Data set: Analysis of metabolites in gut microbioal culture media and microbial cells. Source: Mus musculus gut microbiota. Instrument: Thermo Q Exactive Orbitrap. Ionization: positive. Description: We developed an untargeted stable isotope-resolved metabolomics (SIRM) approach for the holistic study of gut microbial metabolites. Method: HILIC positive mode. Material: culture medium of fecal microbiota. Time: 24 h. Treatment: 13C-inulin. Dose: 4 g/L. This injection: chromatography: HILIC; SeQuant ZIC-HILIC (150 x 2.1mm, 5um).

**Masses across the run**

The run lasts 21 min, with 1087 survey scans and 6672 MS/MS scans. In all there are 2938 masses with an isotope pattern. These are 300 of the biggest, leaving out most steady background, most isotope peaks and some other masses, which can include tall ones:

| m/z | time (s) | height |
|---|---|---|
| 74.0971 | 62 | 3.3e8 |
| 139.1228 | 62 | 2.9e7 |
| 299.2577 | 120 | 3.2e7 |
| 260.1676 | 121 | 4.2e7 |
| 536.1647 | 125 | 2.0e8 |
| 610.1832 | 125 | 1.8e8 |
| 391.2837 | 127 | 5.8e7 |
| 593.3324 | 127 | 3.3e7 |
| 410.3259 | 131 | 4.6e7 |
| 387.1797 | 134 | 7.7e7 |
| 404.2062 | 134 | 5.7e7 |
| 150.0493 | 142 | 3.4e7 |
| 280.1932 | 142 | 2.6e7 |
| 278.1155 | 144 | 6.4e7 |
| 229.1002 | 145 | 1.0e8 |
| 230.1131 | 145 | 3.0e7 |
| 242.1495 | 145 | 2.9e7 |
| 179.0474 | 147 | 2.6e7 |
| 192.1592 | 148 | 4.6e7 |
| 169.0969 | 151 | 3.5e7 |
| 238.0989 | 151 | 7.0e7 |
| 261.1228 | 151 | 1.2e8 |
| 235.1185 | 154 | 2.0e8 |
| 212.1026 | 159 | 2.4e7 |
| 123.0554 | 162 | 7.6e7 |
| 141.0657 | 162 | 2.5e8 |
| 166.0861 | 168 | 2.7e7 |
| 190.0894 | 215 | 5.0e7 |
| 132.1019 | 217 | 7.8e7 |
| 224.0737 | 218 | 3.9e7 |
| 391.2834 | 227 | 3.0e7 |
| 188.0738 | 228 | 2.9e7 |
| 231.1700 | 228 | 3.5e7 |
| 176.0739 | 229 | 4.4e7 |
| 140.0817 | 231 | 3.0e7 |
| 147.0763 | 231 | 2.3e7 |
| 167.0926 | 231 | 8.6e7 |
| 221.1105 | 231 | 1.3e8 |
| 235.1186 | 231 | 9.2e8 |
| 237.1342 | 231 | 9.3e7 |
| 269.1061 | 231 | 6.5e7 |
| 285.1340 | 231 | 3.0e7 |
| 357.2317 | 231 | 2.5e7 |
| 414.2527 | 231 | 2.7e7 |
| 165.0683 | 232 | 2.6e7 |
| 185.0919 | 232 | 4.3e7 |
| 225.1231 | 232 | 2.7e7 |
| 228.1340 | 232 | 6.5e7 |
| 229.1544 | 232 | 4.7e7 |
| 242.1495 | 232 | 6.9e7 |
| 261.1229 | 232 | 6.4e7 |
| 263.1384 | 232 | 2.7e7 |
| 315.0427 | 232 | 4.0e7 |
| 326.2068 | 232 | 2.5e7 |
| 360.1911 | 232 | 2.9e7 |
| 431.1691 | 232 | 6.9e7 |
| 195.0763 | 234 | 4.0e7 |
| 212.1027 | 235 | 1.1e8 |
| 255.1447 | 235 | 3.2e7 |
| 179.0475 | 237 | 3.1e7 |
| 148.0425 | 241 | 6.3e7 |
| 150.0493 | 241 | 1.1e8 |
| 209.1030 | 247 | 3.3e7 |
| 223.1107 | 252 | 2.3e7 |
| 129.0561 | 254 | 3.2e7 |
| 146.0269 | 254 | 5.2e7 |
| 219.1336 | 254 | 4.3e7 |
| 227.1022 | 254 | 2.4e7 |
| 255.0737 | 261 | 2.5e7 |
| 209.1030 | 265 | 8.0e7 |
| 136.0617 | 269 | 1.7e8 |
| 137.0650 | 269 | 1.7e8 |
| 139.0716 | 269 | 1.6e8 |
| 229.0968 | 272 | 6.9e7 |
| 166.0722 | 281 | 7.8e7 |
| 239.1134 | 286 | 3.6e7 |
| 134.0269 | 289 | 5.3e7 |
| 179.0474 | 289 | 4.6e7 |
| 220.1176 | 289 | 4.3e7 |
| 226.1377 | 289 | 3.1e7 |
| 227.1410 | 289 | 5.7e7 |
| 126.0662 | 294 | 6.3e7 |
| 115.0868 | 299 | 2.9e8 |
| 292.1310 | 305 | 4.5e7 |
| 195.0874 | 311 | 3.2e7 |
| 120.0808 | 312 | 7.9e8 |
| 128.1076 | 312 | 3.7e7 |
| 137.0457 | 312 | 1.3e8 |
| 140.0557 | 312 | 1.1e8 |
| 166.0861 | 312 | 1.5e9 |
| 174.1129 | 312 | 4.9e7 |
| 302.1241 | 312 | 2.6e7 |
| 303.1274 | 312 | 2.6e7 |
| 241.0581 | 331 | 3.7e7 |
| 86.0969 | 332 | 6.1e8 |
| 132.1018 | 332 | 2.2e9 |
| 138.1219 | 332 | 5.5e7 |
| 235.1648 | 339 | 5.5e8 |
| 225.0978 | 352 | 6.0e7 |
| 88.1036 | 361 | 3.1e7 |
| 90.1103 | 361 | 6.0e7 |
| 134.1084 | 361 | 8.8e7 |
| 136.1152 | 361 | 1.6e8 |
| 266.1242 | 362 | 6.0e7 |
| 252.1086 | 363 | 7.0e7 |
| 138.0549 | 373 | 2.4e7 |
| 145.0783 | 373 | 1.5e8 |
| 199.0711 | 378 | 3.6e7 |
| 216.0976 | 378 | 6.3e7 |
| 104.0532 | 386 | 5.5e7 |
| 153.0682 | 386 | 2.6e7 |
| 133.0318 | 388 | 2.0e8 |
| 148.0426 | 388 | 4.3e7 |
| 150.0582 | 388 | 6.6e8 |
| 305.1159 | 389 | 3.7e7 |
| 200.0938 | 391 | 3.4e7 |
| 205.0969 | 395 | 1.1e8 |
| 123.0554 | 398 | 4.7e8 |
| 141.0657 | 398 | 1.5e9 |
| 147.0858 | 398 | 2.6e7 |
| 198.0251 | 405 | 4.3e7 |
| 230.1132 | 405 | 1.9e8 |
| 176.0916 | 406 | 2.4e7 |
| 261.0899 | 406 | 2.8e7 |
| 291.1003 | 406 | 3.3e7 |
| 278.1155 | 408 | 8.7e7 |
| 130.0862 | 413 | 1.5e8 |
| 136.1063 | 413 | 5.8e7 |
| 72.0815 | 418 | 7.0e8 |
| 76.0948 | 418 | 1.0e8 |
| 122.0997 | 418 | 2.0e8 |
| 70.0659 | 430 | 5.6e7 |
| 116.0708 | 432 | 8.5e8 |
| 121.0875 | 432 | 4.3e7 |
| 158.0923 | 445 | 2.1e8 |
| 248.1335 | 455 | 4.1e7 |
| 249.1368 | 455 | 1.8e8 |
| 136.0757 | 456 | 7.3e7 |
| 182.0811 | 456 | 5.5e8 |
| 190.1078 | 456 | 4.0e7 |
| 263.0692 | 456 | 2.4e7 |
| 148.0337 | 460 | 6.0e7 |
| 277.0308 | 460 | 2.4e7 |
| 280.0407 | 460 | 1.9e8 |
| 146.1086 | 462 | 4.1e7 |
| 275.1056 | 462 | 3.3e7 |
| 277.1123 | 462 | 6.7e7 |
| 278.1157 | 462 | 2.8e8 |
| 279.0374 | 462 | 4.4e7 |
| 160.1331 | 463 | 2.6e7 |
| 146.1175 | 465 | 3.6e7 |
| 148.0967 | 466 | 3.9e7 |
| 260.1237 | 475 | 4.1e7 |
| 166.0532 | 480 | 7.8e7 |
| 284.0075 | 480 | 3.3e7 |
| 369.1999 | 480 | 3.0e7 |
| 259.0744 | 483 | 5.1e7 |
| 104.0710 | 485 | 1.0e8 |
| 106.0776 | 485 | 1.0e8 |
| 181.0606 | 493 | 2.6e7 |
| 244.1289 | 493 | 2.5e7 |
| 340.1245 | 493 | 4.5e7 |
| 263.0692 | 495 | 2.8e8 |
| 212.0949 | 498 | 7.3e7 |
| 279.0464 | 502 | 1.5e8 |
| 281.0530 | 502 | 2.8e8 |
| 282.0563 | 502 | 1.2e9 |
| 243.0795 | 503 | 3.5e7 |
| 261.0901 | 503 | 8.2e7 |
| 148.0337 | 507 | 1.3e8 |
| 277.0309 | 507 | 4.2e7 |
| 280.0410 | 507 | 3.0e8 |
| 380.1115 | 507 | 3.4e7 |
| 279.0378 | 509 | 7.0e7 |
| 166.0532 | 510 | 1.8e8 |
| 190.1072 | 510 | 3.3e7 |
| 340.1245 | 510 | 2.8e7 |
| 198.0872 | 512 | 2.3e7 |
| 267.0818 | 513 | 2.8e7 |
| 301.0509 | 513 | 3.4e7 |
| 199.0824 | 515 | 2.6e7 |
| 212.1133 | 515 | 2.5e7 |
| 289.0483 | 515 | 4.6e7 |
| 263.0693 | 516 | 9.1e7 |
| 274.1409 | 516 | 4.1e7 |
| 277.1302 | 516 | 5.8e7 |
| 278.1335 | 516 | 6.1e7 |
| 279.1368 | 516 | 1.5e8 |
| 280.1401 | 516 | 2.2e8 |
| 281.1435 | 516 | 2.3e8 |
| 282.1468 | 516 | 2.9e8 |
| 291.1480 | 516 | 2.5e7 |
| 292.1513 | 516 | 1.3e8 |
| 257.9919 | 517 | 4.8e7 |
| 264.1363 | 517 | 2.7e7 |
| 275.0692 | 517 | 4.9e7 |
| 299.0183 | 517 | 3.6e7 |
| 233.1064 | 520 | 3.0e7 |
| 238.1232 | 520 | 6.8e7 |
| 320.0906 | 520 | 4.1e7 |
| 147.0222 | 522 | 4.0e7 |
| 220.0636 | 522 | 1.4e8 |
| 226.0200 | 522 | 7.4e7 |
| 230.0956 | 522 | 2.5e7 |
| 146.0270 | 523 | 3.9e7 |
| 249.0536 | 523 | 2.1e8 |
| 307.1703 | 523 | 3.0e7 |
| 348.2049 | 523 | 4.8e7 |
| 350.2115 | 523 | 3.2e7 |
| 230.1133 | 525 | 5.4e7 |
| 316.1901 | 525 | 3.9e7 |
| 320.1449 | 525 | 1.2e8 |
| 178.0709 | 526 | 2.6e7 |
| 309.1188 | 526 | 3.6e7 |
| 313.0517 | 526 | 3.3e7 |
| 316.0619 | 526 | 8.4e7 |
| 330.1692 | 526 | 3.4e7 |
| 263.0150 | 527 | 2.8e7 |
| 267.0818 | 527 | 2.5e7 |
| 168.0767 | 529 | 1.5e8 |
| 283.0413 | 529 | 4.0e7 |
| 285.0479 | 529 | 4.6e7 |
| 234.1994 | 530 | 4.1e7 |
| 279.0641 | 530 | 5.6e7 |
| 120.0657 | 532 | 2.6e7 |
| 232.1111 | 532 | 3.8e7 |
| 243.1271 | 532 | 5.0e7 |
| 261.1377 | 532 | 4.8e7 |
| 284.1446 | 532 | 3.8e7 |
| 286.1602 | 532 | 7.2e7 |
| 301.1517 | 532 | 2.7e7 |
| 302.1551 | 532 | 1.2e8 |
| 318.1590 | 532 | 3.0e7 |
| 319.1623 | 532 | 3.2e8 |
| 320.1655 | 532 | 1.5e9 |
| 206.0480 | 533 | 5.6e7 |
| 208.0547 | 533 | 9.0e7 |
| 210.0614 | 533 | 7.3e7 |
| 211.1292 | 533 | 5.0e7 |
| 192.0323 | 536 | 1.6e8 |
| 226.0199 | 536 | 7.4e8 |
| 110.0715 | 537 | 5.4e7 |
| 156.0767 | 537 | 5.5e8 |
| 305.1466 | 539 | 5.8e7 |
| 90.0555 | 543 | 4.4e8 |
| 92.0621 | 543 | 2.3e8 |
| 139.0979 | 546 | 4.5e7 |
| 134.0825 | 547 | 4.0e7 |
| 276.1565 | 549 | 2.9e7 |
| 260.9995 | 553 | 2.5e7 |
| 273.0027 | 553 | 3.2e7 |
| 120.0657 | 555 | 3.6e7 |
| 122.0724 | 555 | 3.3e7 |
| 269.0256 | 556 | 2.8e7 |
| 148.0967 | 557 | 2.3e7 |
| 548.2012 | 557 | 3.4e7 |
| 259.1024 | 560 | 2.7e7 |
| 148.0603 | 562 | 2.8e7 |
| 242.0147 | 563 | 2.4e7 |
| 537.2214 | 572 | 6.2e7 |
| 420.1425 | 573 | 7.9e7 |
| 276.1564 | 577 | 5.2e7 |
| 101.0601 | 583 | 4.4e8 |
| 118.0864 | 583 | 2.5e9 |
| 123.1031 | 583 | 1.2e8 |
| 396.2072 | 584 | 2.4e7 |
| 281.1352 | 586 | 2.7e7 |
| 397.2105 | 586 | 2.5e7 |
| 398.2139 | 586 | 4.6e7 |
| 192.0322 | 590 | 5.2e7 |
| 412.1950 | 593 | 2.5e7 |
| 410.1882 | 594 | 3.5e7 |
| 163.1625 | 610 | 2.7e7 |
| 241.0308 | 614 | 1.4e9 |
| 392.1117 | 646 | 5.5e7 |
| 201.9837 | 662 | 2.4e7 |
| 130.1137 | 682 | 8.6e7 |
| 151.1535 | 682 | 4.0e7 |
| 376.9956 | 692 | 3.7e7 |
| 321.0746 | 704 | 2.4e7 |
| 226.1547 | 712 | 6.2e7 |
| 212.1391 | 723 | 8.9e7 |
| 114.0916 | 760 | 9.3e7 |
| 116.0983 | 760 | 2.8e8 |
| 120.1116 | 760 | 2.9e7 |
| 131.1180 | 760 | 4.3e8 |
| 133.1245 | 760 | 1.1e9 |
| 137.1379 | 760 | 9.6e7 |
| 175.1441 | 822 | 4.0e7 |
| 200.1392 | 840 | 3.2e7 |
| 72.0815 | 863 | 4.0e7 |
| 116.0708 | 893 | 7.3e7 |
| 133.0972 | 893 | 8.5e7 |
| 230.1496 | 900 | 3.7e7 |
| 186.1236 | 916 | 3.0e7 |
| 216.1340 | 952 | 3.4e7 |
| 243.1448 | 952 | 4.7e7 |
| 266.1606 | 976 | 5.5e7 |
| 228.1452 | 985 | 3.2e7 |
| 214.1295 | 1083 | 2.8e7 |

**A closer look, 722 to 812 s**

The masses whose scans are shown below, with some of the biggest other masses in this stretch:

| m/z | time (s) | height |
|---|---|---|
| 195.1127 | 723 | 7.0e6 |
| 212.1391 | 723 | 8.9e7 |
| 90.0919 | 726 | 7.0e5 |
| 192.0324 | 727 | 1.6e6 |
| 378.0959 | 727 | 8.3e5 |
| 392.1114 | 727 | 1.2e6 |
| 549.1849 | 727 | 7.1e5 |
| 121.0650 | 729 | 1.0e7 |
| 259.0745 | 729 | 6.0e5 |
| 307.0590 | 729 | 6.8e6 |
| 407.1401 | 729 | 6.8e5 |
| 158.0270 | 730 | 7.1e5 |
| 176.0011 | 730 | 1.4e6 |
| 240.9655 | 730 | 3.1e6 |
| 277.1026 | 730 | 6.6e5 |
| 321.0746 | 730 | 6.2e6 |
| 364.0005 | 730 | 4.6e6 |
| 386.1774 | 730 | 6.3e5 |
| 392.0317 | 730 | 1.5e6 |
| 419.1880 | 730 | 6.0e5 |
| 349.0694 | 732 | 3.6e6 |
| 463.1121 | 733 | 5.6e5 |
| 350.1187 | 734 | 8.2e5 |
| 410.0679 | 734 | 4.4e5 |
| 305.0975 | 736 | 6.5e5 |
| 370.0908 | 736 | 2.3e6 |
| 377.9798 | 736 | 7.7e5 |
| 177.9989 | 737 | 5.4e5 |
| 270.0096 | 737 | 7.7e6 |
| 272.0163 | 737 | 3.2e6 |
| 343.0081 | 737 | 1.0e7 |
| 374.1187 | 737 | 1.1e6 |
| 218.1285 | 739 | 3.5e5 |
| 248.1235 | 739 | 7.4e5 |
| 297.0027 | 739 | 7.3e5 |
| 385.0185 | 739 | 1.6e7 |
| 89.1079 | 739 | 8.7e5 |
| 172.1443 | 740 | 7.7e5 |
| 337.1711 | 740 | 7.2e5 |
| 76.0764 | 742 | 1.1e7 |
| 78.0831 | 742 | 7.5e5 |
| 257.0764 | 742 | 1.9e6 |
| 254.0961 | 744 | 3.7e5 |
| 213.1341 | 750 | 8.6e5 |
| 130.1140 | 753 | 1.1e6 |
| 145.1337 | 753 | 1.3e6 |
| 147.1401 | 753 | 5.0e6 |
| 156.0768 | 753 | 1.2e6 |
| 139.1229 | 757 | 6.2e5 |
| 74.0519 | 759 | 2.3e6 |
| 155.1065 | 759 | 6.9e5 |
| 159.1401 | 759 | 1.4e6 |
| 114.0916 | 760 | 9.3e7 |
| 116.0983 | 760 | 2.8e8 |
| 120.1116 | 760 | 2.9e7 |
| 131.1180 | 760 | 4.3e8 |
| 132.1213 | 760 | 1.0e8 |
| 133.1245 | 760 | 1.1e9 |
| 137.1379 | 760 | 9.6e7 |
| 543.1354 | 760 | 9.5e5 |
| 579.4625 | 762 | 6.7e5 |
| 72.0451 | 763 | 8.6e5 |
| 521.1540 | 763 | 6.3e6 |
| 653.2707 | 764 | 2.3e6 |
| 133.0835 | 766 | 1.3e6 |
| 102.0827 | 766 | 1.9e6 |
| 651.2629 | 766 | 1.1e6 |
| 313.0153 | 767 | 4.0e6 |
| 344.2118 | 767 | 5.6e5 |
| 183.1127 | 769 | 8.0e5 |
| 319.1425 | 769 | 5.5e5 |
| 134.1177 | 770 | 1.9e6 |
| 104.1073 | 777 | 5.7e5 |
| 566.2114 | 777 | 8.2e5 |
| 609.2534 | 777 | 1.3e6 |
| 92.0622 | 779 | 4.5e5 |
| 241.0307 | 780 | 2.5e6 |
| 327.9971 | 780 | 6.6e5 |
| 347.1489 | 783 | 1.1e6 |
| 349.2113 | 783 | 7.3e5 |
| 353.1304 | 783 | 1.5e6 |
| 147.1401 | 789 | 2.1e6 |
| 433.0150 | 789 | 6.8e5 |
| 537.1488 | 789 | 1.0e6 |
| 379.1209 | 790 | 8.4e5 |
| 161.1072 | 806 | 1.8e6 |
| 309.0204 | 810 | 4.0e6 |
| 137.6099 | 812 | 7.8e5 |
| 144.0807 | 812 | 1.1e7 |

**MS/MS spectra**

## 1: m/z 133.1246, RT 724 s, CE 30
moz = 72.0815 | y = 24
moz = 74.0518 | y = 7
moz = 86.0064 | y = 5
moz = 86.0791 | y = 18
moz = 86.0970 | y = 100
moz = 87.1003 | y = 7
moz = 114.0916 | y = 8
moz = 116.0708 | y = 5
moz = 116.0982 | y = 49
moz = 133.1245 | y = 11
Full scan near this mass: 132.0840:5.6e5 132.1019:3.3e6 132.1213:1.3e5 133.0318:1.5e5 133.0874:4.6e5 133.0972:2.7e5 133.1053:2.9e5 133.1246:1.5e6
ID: Tentative composition C6H15N2O+. What was isolated is the M+2 isotope of that ion. (p = 0.83)

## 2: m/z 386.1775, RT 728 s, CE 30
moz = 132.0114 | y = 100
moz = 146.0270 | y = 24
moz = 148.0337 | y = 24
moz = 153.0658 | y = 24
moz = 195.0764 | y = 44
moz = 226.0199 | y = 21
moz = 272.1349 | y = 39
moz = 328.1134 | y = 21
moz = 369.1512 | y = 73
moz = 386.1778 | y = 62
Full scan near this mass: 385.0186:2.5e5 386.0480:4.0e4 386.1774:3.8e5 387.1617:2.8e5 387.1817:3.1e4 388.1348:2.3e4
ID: Mass differences fit NH3 to 369.1512.

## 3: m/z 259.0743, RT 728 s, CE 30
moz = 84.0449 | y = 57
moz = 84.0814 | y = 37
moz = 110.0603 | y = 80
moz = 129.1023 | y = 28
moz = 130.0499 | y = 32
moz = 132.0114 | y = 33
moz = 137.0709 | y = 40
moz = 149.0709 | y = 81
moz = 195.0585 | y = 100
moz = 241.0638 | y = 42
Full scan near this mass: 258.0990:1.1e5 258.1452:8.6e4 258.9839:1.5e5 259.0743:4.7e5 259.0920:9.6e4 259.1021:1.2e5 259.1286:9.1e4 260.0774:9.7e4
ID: Tentative composition C10H15N2O4S+. (p = 0.82) The spectrum may be mixed.
Peaks: 84.0449 C4H6NO+ | 84.0814 C5H10N+ | 110.0603 C6H8NO+ | 129.1023 C6H13N2O+ | 130.0499 C5H8NO3+ | 132.0114 C4H6NO2S+ | 137.0709 C7H9N2O+ | 149.0709 C8H9N2O+ | 195.0585 C9H11N2OS+ | 241.0638 C10H13N2O3S+

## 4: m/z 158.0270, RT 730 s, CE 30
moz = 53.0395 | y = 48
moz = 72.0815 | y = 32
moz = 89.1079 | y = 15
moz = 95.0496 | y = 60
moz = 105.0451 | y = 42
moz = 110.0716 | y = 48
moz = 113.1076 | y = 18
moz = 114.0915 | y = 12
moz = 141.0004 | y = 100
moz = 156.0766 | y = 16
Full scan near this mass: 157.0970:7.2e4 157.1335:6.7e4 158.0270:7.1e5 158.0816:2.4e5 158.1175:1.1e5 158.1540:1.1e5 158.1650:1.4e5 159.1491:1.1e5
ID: [M+H]+ of C6H7NO2S; best candidate, uncertain: Benzenesulfonamide, NS(=O)(=O)c1ccccc1. (p = 0.61). Likely class: Benzene and substituted derivatives.
Possible structures for C6H7NO2S [M+H]+ (probability): Benzenesulfonamide, NS(=O)(=O)c1ccccc1: 61% | something else: 39%
Peaks: 53.0395 C4H5+ | 95.0496 C6H7O+ | 141.0004 C6H5O2S+

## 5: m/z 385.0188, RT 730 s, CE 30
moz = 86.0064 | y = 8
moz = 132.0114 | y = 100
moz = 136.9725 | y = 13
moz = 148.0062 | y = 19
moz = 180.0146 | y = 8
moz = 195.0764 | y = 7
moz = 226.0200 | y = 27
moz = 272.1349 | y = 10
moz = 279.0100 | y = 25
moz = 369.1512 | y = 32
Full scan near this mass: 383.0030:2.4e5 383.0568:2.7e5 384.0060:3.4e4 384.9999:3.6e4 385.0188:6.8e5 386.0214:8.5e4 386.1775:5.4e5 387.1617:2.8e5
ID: Tentative composition C11H17N2O7S3+. (p = 0.53).
Peaks: 86.0064 C3H4NS+ | 132.0114 C4H6NO2S+ | 148.0062 C4H6NO3S+ | 195.0764 C9H11N2O3+ | 226.0200 C6H12NO4S2+ | 279.0100 C8H11N2O5S2+

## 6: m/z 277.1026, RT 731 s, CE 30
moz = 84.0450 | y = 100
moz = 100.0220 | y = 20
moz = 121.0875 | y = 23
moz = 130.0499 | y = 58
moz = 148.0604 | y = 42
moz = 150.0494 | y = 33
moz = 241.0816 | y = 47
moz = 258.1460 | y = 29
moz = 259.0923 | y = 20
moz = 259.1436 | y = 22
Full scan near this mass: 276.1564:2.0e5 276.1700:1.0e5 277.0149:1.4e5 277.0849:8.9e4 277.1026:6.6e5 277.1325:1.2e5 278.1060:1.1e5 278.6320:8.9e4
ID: C10H17N2O7+; most likely C10H16N2O7 as [M+H]+. No structure assigned. (p = 0.99). Likely class: Carboxylic acids and derivatives.
Possible structures for C10H16N2O7 [M+H]+ (probability): Glu-glu, NC(CCC(=O)O)C(=O)NC(CCC(=O)O)C(=O)O: 14% | something else: 86%
Peaks: 84.0450 C4H6NO+ | 130.0499 C5H8NO3+ | 148.0604 C5H10NO4+ | 241.0816 C10H13N2O5+ | 259.0923 C10H15N2O6+

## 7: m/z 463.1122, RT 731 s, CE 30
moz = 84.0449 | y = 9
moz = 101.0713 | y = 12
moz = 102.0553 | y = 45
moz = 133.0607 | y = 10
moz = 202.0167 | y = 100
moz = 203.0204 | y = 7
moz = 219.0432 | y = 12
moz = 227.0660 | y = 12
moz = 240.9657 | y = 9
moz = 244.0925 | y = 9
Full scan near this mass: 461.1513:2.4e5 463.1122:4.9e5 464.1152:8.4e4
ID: By mass alone: 102.0553 C4H8NO2+, 101.0713 C4H9N2O+, 84.0449 C4H6NO+. Candidate ion formulas, none certain: C16H23N4O10S+, score 0.14.

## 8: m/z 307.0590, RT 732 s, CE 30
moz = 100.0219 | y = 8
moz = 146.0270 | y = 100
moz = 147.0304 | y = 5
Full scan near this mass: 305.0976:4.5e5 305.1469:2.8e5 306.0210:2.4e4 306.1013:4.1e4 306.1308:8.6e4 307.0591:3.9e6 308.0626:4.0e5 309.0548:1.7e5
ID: C10H15N2O7S+; most likely C10H14N2O7S as [M+H]+. No structure assigned. (p = 0.96). Likely class: Carboxylic acids and derivatives.
Possible structures for C10H14N2O7S [M+H]+ (probability): O=C(O)CC(NC(=O)C1CSCC(C(=O)O)N1)C(=O)O (in silico): 9% | CC1(C(=O)NC(CC(=O)O)C(=O)O)NC(C(=O)O)CS1 (in silico): 8% | something else: 83%
Peaks: 100.0219 C4H6NS+ | 146.0270 C5H8NO2S+

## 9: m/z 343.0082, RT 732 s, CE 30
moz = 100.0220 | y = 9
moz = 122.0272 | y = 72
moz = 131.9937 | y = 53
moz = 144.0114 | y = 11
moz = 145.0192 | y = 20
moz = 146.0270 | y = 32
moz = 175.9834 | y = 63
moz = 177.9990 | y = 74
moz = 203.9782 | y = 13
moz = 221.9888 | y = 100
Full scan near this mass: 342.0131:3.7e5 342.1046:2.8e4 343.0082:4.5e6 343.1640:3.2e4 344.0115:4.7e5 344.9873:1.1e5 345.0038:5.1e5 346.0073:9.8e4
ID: C9H15N2O6S3+; most likely C9H14N2O6S3 as [M+H]+. No structure assigned. (p = 0.94). Likely class: Carboxylic acids and derivatives.
Possible structures for C9H14N2O6S3 [M+H]+ (probability): NC(CSSCC1(C(=O)O)NC(C(=O)O)CS1)C(=O)O: 43% | something else: 57%
Peaks: 100.0220 C4H6NS+ | 122.0272 C3H8NO2S+ | 144.0114 C5H6NO2S+ | 146.0270 C5H8NO2S+ | 175.9834 C5H6NO2S2+ | 177.9990 C5H8NO2S2+ | 203.9782 C6H6NO3S2+ | 221.9888 C6H8NO4S2+

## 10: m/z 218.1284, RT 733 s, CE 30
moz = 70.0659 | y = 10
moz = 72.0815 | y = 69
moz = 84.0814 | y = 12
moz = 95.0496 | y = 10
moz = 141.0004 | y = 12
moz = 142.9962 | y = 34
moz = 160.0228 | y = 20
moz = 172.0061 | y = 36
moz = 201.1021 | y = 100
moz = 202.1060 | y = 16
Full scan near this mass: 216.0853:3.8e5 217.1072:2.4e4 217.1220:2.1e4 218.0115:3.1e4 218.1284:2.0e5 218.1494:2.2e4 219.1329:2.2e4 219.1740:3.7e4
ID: C12H16N3O+; most likely C12H15N3O as [M+H]+. No structure assigned. (p = 0.92).
Possible structures for C12H15N3O [M+H]+ (probability): 3-(4-aminobutyl)quinazolin-4-one, NCCCCn1cnc2ccccc2c1=O: 12% | N-(4-aminobutyl)-4-cyanobenzamide, N#Cc1ccc(C(=O)NCCCCN)cc1 (in silico): 4% | something else: 84%
Peaks: 70.0659 C4H8N+ | 72.0815 C4H10N+ | 84.0814 C5H10N+ | 95.0496 C6H7O+ | 201.1021 C12H13N2O+

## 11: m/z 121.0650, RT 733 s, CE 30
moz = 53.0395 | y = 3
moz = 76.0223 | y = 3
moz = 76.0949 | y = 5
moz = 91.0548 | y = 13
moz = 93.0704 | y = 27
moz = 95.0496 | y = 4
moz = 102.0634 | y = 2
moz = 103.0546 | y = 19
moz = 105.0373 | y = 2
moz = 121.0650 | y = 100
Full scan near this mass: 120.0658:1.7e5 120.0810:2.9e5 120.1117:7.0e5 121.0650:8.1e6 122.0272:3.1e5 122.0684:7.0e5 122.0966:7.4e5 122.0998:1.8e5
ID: Ion formula C8H9O+; adduct and structure open. (p = 1.00).
Peaks: 53.0395 C4H5+ | 91.0548 C7H7+ | 93.0704 C7H9+ | 95.0496 C6H7O+ | 103.0546 C8H7+ | 121.0650 C8H9O+ (precursor)

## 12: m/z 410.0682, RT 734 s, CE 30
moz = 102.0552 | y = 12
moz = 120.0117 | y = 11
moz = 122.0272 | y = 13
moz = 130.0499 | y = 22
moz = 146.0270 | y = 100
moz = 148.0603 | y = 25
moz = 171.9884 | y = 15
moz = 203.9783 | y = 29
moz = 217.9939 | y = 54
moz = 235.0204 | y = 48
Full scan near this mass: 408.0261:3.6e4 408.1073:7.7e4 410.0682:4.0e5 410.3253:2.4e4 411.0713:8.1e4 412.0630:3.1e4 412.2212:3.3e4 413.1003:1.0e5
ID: Level 4: C13H19N3O8S2 | [M+H]+.
Peaks: 102.0552 C4H8NO2+ | 120.0117 C3H6NO2S+ | 122.0272 C3H8NO2S+ | 130.0499 C5H8NO3+ | 146.0270 C5H8NO2S+ | 148.0603 C5H10NO4+

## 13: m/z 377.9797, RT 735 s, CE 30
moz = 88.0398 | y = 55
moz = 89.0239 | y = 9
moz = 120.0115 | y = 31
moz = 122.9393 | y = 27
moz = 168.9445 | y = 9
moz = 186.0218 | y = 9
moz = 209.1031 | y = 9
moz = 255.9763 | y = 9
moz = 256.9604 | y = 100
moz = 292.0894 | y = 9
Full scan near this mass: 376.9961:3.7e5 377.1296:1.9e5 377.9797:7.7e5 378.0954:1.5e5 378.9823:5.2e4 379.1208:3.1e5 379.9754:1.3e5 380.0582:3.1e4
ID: By mass alone: 89.0239 C3H5O3+, 88.0398 C3H6NO2+.

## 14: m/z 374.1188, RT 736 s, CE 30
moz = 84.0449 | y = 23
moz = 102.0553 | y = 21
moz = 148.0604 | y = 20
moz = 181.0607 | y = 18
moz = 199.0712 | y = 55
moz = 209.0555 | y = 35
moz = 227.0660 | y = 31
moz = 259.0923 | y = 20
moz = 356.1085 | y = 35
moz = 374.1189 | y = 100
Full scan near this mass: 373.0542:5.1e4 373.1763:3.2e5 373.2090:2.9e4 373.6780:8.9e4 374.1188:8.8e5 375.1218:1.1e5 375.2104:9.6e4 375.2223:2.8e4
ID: Tentative composition C14H20N3O9+. (p = 0.79).
Peaks: 84.0449 C4H6NO+ | 102.0553 C4H8NO2+ | 148.0604 C5H10NO4+ | 181.0607 C8H9N2O3+ | 199.0712 C8H11N2O4+ | 209.0555 C9H9N2O4+ | 227.0660 C9H11N2O5+ | 259.0923 C10H15N2O6+ | 356.1085 C14H18N3O8+ | 374.1189 C14H20N3O9+ (precursor)

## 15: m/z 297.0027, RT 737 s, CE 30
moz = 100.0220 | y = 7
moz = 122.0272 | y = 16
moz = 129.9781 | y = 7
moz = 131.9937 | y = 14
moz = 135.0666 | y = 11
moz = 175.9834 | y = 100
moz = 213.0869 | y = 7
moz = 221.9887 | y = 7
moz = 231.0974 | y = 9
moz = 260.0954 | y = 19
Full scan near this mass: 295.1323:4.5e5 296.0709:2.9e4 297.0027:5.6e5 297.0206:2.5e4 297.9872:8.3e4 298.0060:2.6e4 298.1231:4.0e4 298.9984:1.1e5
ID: Tentative composition C8H13N2O4S3+. (p = 0.58).
Peaks: 100.0220 C4H6NS+ | 122.0272 C3H8NO2S+ | 129.9781 C4H4NS2+ | 131.9937 C4H6NS2+ | 175.9834 C5H6NO2S2+ | 221.9887 C6H8NO4S2+

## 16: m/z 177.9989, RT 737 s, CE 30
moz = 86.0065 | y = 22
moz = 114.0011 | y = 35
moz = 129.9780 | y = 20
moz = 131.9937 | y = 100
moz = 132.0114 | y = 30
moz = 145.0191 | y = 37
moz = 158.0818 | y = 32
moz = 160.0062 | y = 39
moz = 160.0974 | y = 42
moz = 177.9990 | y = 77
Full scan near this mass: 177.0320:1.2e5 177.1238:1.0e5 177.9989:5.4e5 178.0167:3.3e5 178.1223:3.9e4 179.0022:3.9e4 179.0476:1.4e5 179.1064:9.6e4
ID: Tentative composition C5H8NO2S2+. (p = 0.57).
Peaks: 86.0065 C3H4NS+ | 114.0011 C4H4NOS+ | 129.9780 C4H4NS2+ | 131.9937 C4H6NS2+ | 132.0114 C4H6NO2S+ | 177.9990 C5H8NO2S2+ (precursor)

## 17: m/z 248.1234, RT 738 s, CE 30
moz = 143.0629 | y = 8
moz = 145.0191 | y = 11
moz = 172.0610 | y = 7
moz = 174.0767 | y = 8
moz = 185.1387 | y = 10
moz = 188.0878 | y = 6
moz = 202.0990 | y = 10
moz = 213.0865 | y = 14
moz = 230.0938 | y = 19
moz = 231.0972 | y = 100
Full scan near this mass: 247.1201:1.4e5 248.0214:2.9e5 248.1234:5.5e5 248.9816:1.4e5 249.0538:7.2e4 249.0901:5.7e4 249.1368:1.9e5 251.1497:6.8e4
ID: Mass differences fit NH3 to 231.0972, H2O + NH3 to 213.0865. Candidate ion formulas, none certain: C9H18N3O5+, score 0.93. Top candidate: [M+H]+ of C9H17N3O5. If C9H18N3O5+: assigned product ions: 231.0972 C9H15N2O5+, 213.0865 C9H13N2O4+, 174.0767 C7H12NO4+, 172.0610 C7H10NO4+.

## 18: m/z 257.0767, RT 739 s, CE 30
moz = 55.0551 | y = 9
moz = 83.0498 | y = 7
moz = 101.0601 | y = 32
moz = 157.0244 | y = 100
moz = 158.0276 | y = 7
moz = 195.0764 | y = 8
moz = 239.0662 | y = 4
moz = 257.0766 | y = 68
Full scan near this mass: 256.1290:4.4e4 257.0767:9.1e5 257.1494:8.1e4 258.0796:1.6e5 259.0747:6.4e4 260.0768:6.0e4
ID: Tentative composition C10H13N2O6+. (p = 0.84).
Peaks: 55.0551 C4H7+ | 83.0498 C5H7O+ | 101.0601 C5H9O2+ | 157.0244 C5H5N2O4+ | 195.0764 C9H11N2O3+ | 239.0662 C10H11N2O5+ | 257.0766 C10H13N2O6+ (precursor)

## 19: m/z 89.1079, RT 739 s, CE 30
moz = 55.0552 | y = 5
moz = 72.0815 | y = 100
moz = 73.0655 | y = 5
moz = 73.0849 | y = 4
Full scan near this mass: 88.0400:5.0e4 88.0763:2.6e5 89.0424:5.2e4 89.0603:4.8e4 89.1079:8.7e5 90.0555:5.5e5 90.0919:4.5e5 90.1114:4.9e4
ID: Ion formula C4H13N2+; adduct and structure open. (p = 1.00). Likely class: Organonitrogen compounds.
Possible structures for C4H12N2 [M+H]+ (probability): 1,1-Dimethylethylenediamine, CN(C)CCN: 36% | Putrescine, NCCCCN: 7% | something else: 57%
Peaks: 72.0815 C4H10N+

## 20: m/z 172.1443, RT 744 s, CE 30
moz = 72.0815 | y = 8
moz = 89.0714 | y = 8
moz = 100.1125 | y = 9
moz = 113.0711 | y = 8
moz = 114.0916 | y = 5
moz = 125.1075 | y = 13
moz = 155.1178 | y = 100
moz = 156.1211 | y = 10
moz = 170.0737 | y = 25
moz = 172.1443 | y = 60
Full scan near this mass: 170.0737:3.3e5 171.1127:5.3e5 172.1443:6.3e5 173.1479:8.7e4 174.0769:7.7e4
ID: Ion formula C8H18N3O+; adduct and structure open. (p = 0.97).
Peaks: 72.0815 C4H10N+ | 89.0714 C3H9N2O+ | 100.1125 C6H14N+ | 113.0711 C5H9N2O+ | 114.0916 C6H12NO+ | 125.1075 C7H13N2+ | 155.1178 C8H15N2O+ | 172.1443 C8H18N3O+ (precursor)

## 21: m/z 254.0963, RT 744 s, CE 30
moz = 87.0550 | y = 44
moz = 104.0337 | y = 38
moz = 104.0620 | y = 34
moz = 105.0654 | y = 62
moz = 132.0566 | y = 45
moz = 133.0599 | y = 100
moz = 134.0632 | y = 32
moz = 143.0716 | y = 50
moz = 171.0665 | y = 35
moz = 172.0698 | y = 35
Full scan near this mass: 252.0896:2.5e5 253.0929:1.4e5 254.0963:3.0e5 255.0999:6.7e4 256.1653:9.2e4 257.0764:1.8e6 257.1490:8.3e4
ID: By mass alone: 105.0654 C3H9N2O2+, 104.0337 C3H6NO3+, 87.0550 C3H7N2O+.

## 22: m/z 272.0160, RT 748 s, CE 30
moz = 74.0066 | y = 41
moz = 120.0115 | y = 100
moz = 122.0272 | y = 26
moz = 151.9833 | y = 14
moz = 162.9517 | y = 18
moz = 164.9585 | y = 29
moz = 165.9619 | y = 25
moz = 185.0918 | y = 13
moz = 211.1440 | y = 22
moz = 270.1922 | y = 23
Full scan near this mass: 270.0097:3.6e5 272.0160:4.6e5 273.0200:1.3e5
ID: Unassigned.

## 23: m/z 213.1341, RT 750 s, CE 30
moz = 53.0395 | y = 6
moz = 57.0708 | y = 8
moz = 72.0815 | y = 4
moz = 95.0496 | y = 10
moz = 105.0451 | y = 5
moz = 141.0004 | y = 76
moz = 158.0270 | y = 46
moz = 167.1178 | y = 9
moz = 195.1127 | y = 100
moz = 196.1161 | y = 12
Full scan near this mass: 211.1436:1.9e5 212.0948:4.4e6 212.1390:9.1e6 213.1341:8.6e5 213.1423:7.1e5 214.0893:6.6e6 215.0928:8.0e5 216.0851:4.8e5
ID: Unassigned.

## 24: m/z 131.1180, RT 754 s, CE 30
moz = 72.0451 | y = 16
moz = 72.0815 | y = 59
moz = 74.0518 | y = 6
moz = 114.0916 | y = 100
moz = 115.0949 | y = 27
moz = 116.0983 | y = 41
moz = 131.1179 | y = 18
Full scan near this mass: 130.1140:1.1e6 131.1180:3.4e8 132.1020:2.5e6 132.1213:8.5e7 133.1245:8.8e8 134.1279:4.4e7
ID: Putatively N-acetylputrescine (C6H14N2O, [M+H]+): C(N)CCCNC(C)=O. Belongs to Organic acids and derivatives > Carboximidic acids and derivatives.
Peaks: 72.0451 C3H6NO+ | 72.0815 C4H10N+ | 114.0916 C6H12NO+ | 131.1179 C6H15N2O+ (precursor)

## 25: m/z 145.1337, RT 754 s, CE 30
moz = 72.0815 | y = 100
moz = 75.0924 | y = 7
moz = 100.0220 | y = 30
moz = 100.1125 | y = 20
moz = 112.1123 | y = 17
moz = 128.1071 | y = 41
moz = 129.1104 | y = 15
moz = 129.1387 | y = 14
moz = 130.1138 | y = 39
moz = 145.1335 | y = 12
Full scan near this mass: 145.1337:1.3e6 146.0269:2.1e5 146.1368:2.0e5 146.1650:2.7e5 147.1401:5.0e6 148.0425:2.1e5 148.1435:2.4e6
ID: C7H17N2O+; most likely C7H16N2O as [M+H]+. No structure assigned. (p = 0.92).
Possible structures for C7H16N2O [M+H]+ (probability): N-(4-aminobutyl)propanamide, CCC(=O)NCCCCN (in silico): 17% | something else: 83%
Peaks: 72.0815 C4H10N+ | 75.0924 C3H11N2+ | 100.1125 C6H14N+ | 128.1071 C7H14NO+ | 145.1335 C7H17N2O+ (precursor)

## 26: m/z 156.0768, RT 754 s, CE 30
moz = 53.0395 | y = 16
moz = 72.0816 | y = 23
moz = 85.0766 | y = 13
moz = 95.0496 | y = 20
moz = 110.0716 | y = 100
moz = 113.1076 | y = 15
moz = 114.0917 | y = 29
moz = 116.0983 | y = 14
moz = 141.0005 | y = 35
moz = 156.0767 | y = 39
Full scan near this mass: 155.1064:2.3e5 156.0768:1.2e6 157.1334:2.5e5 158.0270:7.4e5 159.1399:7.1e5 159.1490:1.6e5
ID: C6H10N3O2+; most likely C6H9N3O2 as [M+H]+. No structure assigned. (p = 0.85).
Possible structures for C6H9N3O2 [M+H]+ (probability): histidine, NC(Cc1c[nH]cn1)C(=O)O: 25% | O=C(O)C1CN=C2NCCN21: 6% | Cc1ncc(N)n1CC(=O)O (in silico): 3% | something else: 66%
Peaks: 53.0395 C4H5+ | 72.0816 C4H10N+ | 85.0766 C4H9N2+ | 110.0716 C5H8N3+ | 156.0767 C6H10N3O2+ (precursor)

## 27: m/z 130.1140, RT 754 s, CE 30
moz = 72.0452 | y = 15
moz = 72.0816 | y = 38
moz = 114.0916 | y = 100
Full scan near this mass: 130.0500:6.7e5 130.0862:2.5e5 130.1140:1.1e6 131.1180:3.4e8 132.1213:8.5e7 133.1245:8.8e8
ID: Unassigned.

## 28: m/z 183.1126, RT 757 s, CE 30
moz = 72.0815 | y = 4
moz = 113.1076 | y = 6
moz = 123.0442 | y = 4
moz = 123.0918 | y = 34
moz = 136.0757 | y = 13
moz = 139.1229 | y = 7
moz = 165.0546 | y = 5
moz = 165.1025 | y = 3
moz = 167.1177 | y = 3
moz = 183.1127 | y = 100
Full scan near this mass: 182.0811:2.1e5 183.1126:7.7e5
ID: Ion formula C9H15N2O2+; adduct and structure open. (p = 0.99).
Peaks: 72.0815 C4H10N+ | 113.1076 C6H13N2+ | 123.0442 C7H7O2+ | 123.0918 C7H11N2+ | 136.0757 C8H10NO+ | 139.1229 C8H15N2+ | 165.1025 C9H13N2O+ | 183.1127 C9H15N2O2+ (precursor)

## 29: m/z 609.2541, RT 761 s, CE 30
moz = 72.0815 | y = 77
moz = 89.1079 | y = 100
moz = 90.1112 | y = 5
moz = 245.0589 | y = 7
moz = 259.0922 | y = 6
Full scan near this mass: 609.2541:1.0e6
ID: By mass alone: 89.1079 C4H13N2+, 72.0815 C4H10N+.

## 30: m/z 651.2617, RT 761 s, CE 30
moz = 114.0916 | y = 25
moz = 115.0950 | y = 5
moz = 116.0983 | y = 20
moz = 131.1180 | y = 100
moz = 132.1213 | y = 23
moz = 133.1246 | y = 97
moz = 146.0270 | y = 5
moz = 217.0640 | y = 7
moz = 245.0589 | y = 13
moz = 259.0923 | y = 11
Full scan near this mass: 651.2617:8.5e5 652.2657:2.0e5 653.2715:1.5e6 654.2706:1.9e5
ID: By mass alone: 114.0916 C6H12NO+.

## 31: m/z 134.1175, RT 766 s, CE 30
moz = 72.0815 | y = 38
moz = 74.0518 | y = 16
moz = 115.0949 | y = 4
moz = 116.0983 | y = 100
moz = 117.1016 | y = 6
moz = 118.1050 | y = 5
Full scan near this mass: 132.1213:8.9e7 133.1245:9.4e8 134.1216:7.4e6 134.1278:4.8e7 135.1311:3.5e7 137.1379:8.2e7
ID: C6H16NO2+; most likely C6H15NO2 as [M+H]+. No structure assigned. Some main peaks are unassigned, so the spectrum may be mixed. The spectrum may be mixed.

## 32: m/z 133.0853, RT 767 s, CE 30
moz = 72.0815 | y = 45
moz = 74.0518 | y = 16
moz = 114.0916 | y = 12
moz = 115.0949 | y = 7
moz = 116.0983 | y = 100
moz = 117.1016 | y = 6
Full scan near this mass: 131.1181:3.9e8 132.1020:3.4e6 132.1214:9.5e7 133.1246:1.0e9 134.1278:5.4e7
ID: By mass alone: 72.0815 C4H10N+. The spectrum may be mixed.

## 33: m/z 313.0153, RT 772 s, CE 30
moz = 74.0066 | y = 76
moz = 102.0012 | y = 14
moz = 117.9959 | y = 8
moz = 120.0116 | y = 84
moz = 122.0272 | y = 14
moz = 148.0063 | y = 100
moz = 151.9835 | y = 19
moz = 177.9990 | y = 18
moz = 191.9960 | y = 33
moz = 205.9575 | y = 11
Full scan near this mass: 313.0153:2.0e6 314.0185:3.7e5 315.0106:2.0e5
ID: C8H13N2O7S2+; most likely C8H12N2O7S2 as [M+H]+. No structure assigned. (p = 1.00). Likely class: Carboxylic acids and derivatives.
Possible structures for C8H12N2O7S2 [M+H]+ (probability): NC(CSSCC(NC(=O)C(=O)O)C(=O)O)C(=O)O: 46% | NC(CSSCC(N)C(=O)OC(=O)O)C(=O)OC=O: 5% | something else: 49%
Peaks: 74.0066 C2H4NS+ | 102.0012 C3H4NOS+ | 117.9959 C3H4NO2S+ | 120.0116 C3H6NO2S+ | 122.0272 C3H8NO2S+ | 148.0063 C4H6NO3S+ | 191.9960 C5H6NO5S+ | 205.9575 C5H4NO4S2+

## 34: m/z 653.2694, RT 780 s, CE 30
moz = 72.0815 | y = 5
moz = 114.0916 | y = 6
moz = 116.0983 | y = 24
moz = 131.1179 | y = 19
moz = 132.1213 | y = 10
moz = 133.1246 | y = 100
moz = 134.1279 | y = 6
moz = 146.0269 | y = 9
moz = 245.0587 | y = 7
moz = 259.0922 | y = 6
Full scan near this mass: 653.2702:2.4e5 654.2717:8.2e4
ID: By mass alone: 114.0916 C6H12NO+, 72.0815 C4H10N+.

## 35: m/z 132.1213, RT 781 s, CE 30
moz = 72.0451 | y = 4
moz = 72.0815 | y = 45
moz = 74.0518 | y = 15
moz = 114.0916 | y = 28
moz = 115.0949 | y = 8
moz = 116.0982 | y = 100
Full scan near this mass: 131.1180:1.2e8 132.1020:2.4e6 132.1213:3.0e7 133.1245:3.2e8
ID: Ion formula C6H15N2O+; adduct and structure open. What was isolated is the M+1 isotope of that ion.

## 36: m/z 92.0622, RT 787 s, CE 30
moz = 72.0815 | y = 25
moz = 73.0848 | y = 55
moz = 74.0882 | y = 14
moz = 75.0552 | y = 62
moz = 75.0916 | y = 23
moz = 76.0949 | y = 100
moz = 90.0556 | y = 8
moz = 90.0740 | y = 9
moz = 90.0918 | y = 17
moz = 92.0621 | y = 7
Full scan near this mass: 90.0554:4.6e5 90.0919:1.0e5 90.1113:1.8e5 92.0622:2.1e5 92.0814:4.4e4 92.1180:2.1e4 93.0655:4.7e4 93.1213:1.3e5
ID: Not annotated.

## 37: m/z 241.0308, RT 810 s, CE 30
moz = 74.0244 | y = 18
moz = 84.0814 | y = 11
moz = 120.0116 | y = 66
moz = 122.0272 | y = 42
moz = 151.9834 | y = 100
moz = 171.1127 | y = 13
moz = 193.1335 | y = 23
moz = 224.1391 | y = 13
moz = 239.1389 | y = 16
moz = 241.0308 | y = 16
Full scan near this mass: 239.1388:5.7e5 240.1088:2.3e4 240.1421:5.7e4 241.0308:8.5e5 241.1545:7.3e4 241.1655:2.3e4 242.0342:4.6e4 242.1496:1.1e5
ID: Level 3: C6H12N2O4S2 | [M+H]+ | Cystine or isomer | NC(CSSCC(N)C(=O)O)C(=O)O. (Organic acids and derivatives / Carboxylic acids and derivatives).
Peaks: 74.0244 C2H4NO2+ | 120.0116 C3H6NO2S+ | 122.0272 C3H8NO2S+ | 151.9834 C3H6NO2S2+ | 241.0308 C6H13N2O4S2+ (precursor)

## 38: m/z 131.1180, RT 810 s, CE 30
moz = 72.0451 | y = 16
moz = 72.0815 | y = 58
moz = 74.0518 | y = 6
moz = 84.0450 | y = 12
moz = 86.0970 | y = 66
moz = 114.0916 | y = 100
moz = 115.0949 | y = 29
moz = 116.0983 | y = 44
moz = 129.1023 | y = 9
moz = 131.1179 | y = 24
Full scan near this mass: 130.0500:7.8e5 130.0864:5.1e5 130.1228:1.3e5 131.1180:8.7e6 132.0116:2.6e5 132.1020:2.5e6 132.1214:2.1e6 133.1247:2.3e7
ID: Level 3: C6H14N2O | [M+H]+ | N-acetylputrescine or isomer | C(N)CCCNC(C)=O. (Carboximidic acids and derivatives).
Peaks: 72.0451 C3H6NO+ | 72.0815 C4H10N+ | 86.0970 C5H12N+ | 114.0916 C6H12NO+ | 131.1179 C6H15N2O+ (precursor)

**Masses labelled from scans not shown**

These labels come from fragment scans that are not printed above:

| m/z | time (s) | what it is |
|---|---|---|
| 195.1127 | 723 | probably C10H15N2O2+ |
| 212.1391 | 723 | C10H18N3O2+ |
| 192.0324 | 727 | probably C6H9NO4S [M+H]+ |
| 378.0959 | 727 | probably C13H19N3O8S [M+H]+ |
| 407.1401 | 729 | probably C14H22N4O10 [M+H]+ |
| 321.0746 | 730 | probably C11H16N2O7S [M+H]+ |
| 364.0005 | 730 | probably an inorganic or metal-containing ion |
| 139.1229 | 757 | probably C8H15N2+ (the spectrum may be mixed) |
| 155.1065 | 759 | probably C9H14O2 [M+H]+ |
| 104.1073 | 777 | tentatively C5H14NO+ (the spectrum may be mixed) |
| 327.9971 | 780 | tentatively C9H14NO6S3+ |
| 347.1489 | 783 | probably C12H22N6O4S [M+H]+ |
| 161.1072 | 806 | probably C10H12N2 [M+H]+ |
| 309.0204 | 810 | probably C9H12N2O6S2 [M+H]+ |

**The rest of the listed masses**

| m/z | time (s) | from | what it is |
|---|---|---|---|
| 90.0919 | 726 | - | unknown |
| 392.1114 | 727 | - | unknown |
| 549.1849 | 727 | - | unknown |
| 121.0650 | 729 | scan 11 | C8H9O+ |
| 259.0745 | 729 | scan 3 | tentatively C10H15N2O4S+ (the spectrum may be mixed) |
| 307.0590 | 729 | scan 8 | probably C10H14N2O7S [M+H]+ |
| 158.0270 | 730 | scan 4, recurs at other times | tentatively Benzenesulfonamide, C6H7NO2S [M+H]+ (perhaps background, or a peak's tail) |
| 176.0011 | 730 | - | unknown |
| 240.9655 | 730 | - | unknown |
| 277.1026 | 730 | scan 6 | probably C10H16N2O7 [M+H]+ |
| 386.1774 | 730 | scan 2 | unknown |
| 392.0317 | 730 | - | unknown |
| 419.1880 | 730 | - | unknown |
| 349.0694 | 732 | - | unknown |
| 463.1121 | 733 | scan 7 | unknown |
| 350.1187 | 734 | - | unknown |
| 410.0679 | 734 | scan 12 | probably C13H19N3O8S2 [M+H]+ |
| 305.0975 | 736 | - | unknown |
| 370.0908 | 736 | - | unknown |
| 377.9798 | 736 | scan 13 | unknown |
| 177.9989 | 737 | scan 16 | tentatively C5H8NO2S2+ |
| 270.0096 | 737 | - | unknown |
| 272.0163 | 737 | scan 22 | unknown |
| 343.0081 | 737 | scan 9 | probably C9H14N2O6S3 [M+H]+ |
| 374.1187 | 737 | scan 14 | tentatively C14H20N3O9+ |
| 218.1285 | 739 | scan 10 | probably C12H15N3O [M+H]+ |
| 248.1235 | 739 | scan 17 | unknown |
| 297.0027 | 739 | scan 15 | tentatively C8H13N2O4S3+ |
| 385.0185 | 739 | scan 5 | tentatively C11H17N2O7S3+ |
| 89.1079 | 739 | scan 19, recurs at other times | C4H13N2+ (perhaps background, or a peak's tail) |
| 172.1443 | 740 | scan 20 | C8H18N3O+ |
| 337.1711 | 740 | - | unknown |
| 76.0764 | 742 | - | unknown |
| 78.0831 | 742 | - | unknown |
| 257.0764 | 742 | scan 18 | tentatively C10H13N2O6+ |
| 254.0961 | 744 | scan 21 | unknown |
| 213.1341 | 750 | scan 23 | unknown |
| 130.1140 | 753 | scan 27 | unknown |
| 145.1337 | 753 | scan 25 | probably C7H16N2O [M+H]+ |
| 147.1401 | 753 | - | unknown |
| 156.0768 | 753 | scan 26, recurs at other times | probably C6H9N3O2 [M+H]+ (perhaps background, or a peak's tail) |
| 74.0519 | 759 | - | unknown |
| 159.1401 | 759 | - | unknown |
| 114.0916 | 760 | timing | probably [M+H-NH3]+ of the molecule that gives 131.1180 (putatively N-acetylputrescine) |
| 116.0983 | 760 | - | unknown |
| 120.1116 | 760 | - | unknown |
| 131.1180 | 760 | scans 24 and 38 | putatively N-acetylputrescine, C6H14N2O [M+H]+ |
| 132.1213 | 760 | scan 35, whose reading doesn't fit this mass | unknown |
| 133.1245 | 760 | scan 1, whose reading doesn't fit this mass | unknown |
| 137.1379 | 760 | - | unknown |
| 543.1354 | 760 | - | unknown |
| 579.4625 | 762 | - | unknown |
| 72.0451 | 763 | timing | probably an in-source fragment of the molecule that gives 131.1180 (putatively N-acetylputrescine) |
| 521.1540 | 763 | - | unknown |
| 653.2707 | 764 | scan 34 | unknown |
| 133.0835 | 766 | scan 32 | unknown |
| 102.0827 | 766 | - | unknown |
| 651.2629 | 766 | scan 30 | unknown |
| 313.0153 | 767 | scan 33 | probably C8H12N2O7S2 [M+H]+ |
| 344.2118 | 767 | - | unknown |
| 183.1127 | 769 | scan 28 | C9H15N2O2+ |
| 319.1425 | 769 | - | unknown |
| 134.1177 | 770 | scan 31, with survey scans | probably an isotope peak of 132.1213, and not the ion that its scan alone suggests |
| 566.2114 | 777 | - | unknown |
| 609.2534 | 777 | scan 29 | unknown |
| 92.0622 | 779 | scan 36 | unknown |
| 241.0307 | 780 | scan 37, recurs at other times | tentatively Cystine or an isomer, C6H12N2O4S2 [M+H]+ (perhaps background, or a peak's tail) |
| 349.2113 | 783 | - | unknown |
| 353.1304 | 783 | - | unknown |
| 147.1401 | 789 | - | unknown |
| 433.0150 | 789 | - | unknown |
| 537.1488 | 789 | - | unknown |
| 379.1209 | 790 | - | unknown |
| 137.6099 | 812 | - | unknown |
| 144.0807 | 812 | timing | probably [M+H-NH3]+ of the molecule that gives 161.1072 (C10H12N2) |

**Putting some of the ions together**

- At 760 s, 3 masses probably come from one molecule, putatively N-acetylputrescine (C6H14N2O): 131.1180 [M+H]+, 114.0916 [M+H-NH3]+ and 72.0451 fragment.
- At 806 s, 2 masses probably come from one molecule, C10H12N2: 161.1072 [M+H]+ and 144.0807 [M+H-NH3]+.